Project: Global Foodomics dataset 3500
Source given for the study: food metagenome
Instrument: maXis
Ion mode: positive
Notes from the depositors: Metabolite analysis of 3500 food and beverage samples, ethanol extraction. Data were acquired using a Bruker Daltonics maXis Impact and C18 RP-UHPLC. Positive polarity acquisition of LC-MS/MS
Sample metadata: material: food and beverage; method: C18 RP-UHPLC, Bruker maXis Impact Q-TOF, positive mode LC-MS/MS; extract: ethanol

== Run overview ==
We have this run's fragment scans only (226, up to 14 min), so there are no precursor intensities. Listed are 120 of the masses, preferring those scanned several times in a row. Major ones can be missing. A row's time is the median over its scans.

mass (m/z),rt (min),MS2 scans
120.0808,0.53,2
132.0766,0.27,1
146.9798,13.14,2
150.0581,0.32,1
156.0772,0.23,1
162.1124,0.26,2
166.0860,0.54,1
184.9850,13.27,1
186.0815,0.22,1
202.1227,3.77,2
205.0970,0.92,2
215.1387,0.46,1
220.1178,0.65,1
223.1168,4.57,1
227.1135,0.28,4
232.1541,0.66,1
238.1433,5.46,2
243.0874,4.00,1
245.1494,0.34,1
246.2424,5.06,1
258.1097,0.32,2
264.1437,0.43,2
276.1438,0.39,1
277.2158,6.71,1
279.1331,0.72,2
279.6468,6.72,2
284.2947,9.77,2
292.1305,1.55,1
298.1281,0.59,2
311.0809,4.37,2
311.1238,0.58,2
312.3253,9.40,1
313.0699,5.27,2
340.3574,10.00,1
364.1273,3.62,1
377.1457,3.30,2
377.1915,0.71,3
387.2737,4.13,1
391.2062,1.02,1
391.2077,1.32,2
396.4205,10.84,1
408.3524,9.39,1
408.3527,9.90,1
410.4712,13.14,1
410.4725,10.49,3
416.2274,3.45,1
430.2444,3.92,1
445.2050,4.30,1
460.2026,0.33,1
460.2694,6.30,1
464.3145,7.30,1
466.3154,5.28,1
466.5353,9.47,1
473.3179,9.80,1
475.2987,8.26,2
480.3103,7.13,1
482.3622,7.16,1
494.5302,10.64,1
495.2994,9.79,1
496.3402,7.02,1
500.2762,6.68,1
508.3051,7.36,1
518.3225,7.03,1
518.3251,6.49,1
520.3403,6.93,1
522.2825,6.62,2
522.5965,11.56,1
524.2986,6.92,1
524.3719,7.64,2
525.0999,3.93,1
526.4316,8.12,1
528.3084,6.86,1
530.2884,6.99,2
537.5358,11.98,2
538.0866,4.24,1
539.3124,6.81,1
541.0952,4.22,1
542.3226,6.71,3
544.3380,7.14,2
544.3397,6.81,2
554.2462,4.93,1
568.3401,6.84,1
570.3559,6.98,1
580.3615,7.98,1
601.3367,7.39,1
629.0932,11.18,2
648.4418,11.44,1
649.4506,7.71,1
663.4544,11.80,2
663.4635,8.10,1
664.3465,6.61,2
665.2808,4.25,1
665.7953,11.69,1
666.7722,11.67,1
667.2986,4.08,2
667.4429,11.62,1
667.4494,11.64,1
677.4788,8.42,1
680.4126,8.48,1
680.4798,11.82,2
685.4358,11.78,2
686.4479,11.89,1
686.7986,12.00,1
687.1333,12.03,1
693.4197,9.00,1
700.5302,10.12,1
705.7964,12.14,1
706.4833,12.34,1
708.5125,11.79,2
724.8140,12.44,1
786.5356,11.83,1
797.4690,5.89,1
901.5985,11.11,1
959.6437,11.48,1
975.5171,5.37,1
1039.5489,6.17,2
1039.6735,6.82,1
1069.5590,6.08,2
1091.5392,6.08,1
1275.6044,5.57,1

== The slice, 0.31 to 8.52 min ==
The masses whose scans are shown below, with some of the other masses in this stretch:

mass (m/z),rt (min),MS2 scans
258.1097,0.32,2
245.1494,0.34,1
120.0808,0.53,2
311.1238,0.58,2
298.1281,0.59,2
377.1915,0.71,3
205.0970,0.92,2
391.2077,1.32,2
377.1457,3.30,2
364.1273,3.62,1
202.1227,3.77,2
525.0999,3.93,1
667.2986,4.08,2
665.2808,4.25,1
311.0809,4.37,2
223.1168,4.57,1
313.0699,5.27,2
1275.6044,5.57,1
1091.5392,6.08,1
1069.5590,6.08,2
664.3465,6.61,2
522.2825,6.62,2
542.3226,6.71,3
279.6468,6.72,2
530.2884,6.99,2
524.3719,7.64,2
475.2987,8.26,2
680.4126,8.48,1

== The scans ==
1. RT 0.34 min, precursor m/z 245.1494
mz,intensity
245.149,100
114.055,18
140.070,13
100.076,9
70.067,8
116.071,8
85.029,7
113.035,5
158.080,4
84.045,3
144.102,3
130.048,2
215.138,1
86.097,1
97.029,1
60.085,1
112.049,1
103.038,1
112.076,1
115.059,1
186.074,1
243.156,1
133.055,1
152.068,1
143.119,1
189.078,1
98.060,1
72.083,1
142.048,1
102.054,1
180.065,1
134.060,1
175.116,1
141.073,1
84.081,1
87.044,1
Likely formula C11H21N2O4 ([M]+, ion C11H21N2O4+). (p = 0.89). Likely class: Carboxylic acids and derivatives.
Ranked candidates for C11H21N2O4 [M]+: C[N+](C)(C)C(CO)C(=O)N1CCCC1C(=O)O (in silico): 0.18 | not listed: 0.82
Fragment ions: 245.149: C11H21N2O4+ precursor | 215.138: C10H19N2O3+ (loss of CH2O) | 158.080: C7H12NO3+ (loss of C4H9NO) | 144.102: C7H14NO2+ (loss of C4H7NO2) | 143.119: C7H15N2O+ (loss of C4H6O3) | 140.070: C7H10NO2+ (loss of C4H11NO2) | 116.071: C5H10NO2+ (loss of C6H11NO2) | 114.055: C5H8NO2+ (loss of C6H13NO2) | 113.035: C4H5N2O2+ (loss of C7H16O2) | 112.076: C6H10NO+ (loss of C5H11NO3) | 103.038: C4H7O3+ (loss of C7H14N2O) | 100.076: C5H10NO+ (loss of C6H11NO3) | 97.029: C5H5O2+ (loss of C6H16N2O2) | 86.097: C5H12N+ (loss of C6H9NO4) | 85.029: C4H5O2+ (loss of C7H16N2O2) | 84.045: C4H6NO+ (loss of C7H15NO3)

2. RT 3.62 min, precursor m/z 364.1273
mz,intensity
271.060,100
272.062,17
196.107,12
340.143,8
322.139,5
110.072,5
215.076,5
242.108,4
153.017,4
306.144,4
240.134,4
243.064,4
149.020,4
Unknown.

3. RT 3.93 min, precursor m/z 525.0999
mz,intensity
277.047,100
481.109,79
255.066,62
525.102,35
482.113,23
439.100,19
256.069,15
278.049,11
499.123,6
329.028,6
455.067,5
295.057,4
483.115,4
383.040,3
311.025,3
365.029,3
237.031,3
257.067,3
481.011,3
[M+Na]+ of C24H22O12; probably Malonyldaidzin, O=C(O)CC(=O)OCC1OC(Oc2ccc3c(=O)c(-c4ccc(O)cc4)coc3c2)C(O)C(O)C1O or a near isomer. (p = 0.83).
Ranked candidates for C24H22O12 [M+Na]+: Malonyldaidzin, O=C(O)CC(=O)OCC1OC(Oc2ccc3c(=O)c(-c4ccc(O)cc4)coc3c2)C(O)C(O)C1O: 0.43 | O=C(O)CC(=O)OCC1OC(Oc2cc(O)c3c(=O)c(-c4ccccc4)coc3c2)C(O)C(O)C1O: 0.07 | not listed: 0.50
Fragment ions: 525.102: C24H22NaO12+ precursor | 481.109: C23H22NaO10+ (loss of CO2) | 439.100: C21H20NaO9+ (loss of C3H2O3) | 295.057: C15H12NaO5+ | 277.047: C15H10NaO4+ | 255.066: C15H11O4+

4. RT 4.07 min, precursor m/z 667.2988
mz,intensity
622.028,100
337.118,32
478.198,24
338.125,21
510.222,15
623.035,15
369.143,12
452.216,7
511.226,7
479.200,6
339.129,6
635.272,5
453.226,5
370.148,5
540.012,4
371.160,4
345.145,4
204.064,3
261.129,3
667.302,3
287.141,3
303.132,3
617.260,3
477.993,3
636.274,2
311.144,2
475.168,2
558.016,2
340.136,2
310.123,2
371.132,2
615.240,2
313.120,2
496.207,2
Ion formula C34H43N4O10+; adduct and structure open. A better scan would help confirm this. Much of the strong signal is not assigned to this ion.

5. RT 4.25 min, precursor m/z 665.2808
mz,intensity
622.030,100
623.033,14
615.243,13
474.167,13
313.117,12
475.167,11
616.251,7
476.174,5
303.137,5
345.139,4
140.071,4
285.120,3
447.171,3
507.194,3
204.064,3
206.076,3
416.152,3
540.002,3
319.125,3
Ion formula probably C34H41N4O10+. Much of the strong signal is not assigned to this ion.

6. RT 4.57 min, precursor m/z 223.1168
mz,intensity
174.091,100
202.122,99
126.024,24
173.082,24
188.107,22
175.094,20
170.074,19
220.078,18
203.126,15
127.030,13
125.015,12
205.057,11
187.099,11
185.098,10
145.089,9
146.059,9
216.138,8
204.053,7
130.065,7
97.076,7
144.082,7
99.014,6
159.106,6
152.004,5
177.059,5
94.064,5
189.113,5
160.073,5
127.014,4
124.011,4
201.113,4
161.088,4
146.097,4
By mass alone: 97.076 C5H9N2+.

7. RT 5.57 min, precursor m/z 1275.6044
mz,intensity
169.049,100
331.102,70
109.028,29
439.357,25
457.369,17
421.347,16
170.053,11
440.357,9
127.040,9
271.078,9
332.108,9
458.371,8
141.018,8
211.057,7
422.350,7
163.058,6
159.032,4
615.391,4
[M+H]+ of C61H94O28; probably Soyasaponin Af, CC(=O)OCC1OC(OC2C(O)COC(OC3C(O)C(C)(C)CC4C5=CCC6C7(C)CCC(OC8OC(C(=O)O)C(O)C(O)C8OC8OC(CO)C(O)C(O)C8O)C(C)(CO)C7CCC6(C)C5(C)CCC43C)C2O)C(OC(C)=O)C(OC(C)=O)C1OC(C)=O or a near isomer. (p = 0.78). Likely class: Organooxygen compounds.
Fragment ions: 457.369: C30H49O3+ | 439.357: C30H47O2+ | 421.347: C30H45O+ | 331.102: C14H19O9+ | 169.049: C8H9O4+ | 141.018: C6H5O4+ | 127.040: C6H7O3+ | 109.028: C6H5O2+

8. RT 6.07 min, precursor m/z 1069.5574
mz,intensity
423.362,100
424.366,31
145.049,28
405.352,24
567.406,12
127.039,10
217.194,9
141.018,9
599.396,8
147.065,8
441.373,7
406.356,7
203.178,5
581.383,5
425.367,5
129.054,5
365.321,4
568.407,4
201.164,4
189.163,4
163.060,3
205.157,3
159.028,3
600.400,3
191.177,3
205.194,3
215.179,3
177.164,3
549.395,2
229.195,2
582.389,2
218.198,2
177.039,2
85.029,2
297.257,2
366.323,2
[M+H]+ of C54H84O21; probably Soyasaponin bg, CC1=C(O)C(=O)CC(OC2CC(C)(C)CC3C4=CCC5C6(C)CCC(OC7OC(C(=O)O)C(O)C(O)C7OC7OC(CO)C(O)C(O)C7OC7OC(C)C(O)C(O)C7O)C(C)(CO)C6CCC5(C)C4(C)CCC23C)O1 or a near isomer. (p = 0.72).
Fragment ions: 599.396: C36H55O7+ | 441.373: C30H49O2+ | 423.362: C30H47O+ | 405.352: C30H45+ | 365.321: C27H41+ | 217.194: C16H25+ | 203.178: C15H23+ | 147.065: C6H11O4+ | 145.049: C6H9O4+ | 141.018: C6H5O4+ | 129.054: C6H9O3+ | 127.039: C6H7O3+

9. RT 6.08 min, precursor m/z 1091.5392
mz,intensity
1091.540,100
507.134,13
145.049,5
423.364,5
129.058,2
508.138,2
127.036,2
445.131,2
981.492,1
Elutes with scan 8, and the two masses fit one molecule, C54H84O21, as [M+H]+ there and [M+Na]+ here. [M+Na]+ of C54H84O21; probably Soyasaponin bg, CC1=C(O)C(=O)CC(OC2CC(C)(C)CC3C4=CCC5C6(C)CCC(OC7OC(C(=O)O)C(O)C(O)C7OC7OC(CO)C(O)C(O)C7OC7OC(C)C(O)C(O)C7O)C(C)(CO)C6CCC5(C)C4(C)CCC23C)O1 or a near isomer. (p = 0.77).
Fragment ions: 1091.540: C54H84NaO21+ precursor | 423.364: C30H47O+ | 145.049: C6H9O4+ | 127.036: C4H8NaO3+

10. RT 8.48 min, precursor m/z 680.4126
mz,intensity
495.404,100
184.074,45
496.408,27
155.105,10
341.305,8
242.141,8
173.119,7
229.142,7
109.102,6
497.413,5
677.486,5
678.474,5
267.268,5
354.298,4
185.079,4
A weak lead: PS 27:1;O, C33H62NO11P, [M+H]+. (p = 0.66).
Fragment ions: 495.404: C30H55O5+ (loss of C3H8NO6P) | 354.298: C21H40NO3+ | 341.305: C21H41O3+ | 267.268: C18H35O+ | 184.074: C5H15NO4P+ | 109.102: C8H13+

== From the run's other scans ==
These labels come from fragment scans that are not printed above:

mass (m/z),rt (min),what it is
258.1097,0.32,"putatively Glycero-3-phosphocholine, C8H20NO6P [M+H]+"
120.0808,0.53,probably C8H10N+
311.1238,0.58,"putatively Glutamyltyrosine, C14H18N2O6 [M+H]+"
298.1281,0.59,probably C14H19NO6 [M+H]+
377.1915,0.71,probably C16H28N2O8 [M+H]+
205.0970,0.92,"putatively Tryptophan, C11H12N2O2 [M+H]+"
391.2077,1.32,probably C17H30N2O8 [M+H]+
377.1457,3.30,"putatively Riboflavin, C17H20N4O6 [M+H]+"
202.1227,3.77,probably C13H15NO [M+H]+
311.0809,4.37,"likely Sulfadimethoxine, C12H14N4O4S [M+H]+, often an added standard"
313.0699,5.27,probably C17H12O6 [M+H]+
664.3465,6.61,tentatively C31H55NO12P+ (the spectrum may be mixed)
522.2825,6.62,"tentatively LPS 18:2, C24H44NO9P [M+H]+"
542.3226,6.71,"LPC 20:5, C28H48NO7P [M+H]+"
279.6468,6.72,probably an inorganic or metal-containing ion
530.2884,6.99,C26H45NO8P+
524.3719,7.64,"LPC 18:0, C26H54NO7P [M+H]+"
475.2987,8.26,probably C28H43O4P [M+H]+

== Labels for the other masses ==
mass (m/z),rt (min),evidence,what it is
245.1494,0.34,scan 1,probably C11H21N2O4 [M]+
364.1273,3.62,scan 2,unknown
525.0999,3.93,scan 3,"likely Malonyldaidzin or an isomer, C24H22O12 [M+Na]+"
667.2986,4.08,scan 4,probably C34H43N4O10+ (the spectrum may be mixed)
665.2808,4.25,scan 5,tentatively C34H41N4O10+ (the spectrum may be mixed)
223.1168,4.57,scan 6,unknown
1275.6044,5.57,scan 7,"likely Soyasaponin Af or an isomer, C61H94O28 [M+H]+"
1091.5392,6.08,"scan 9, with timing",probably [M+Na]+ of the molecule that gives 1069.5590 (likely Soyasaponin bg or an isomer)
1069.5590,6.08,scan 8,"likely Soyasaponin bg or an isomer, C54H84O21 [M+H]+"
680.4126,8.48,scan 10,"tentatively PS 27:1;O, C33H62NO11P [M+H]+"

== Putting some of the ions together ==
- At 6.08 min, 2 masses probably come from one molecule, likely Soyasaponin bg or an isomer (C54H84O21): 1069.5590 [M+H]+ and 1091.5392 [M+Na]+.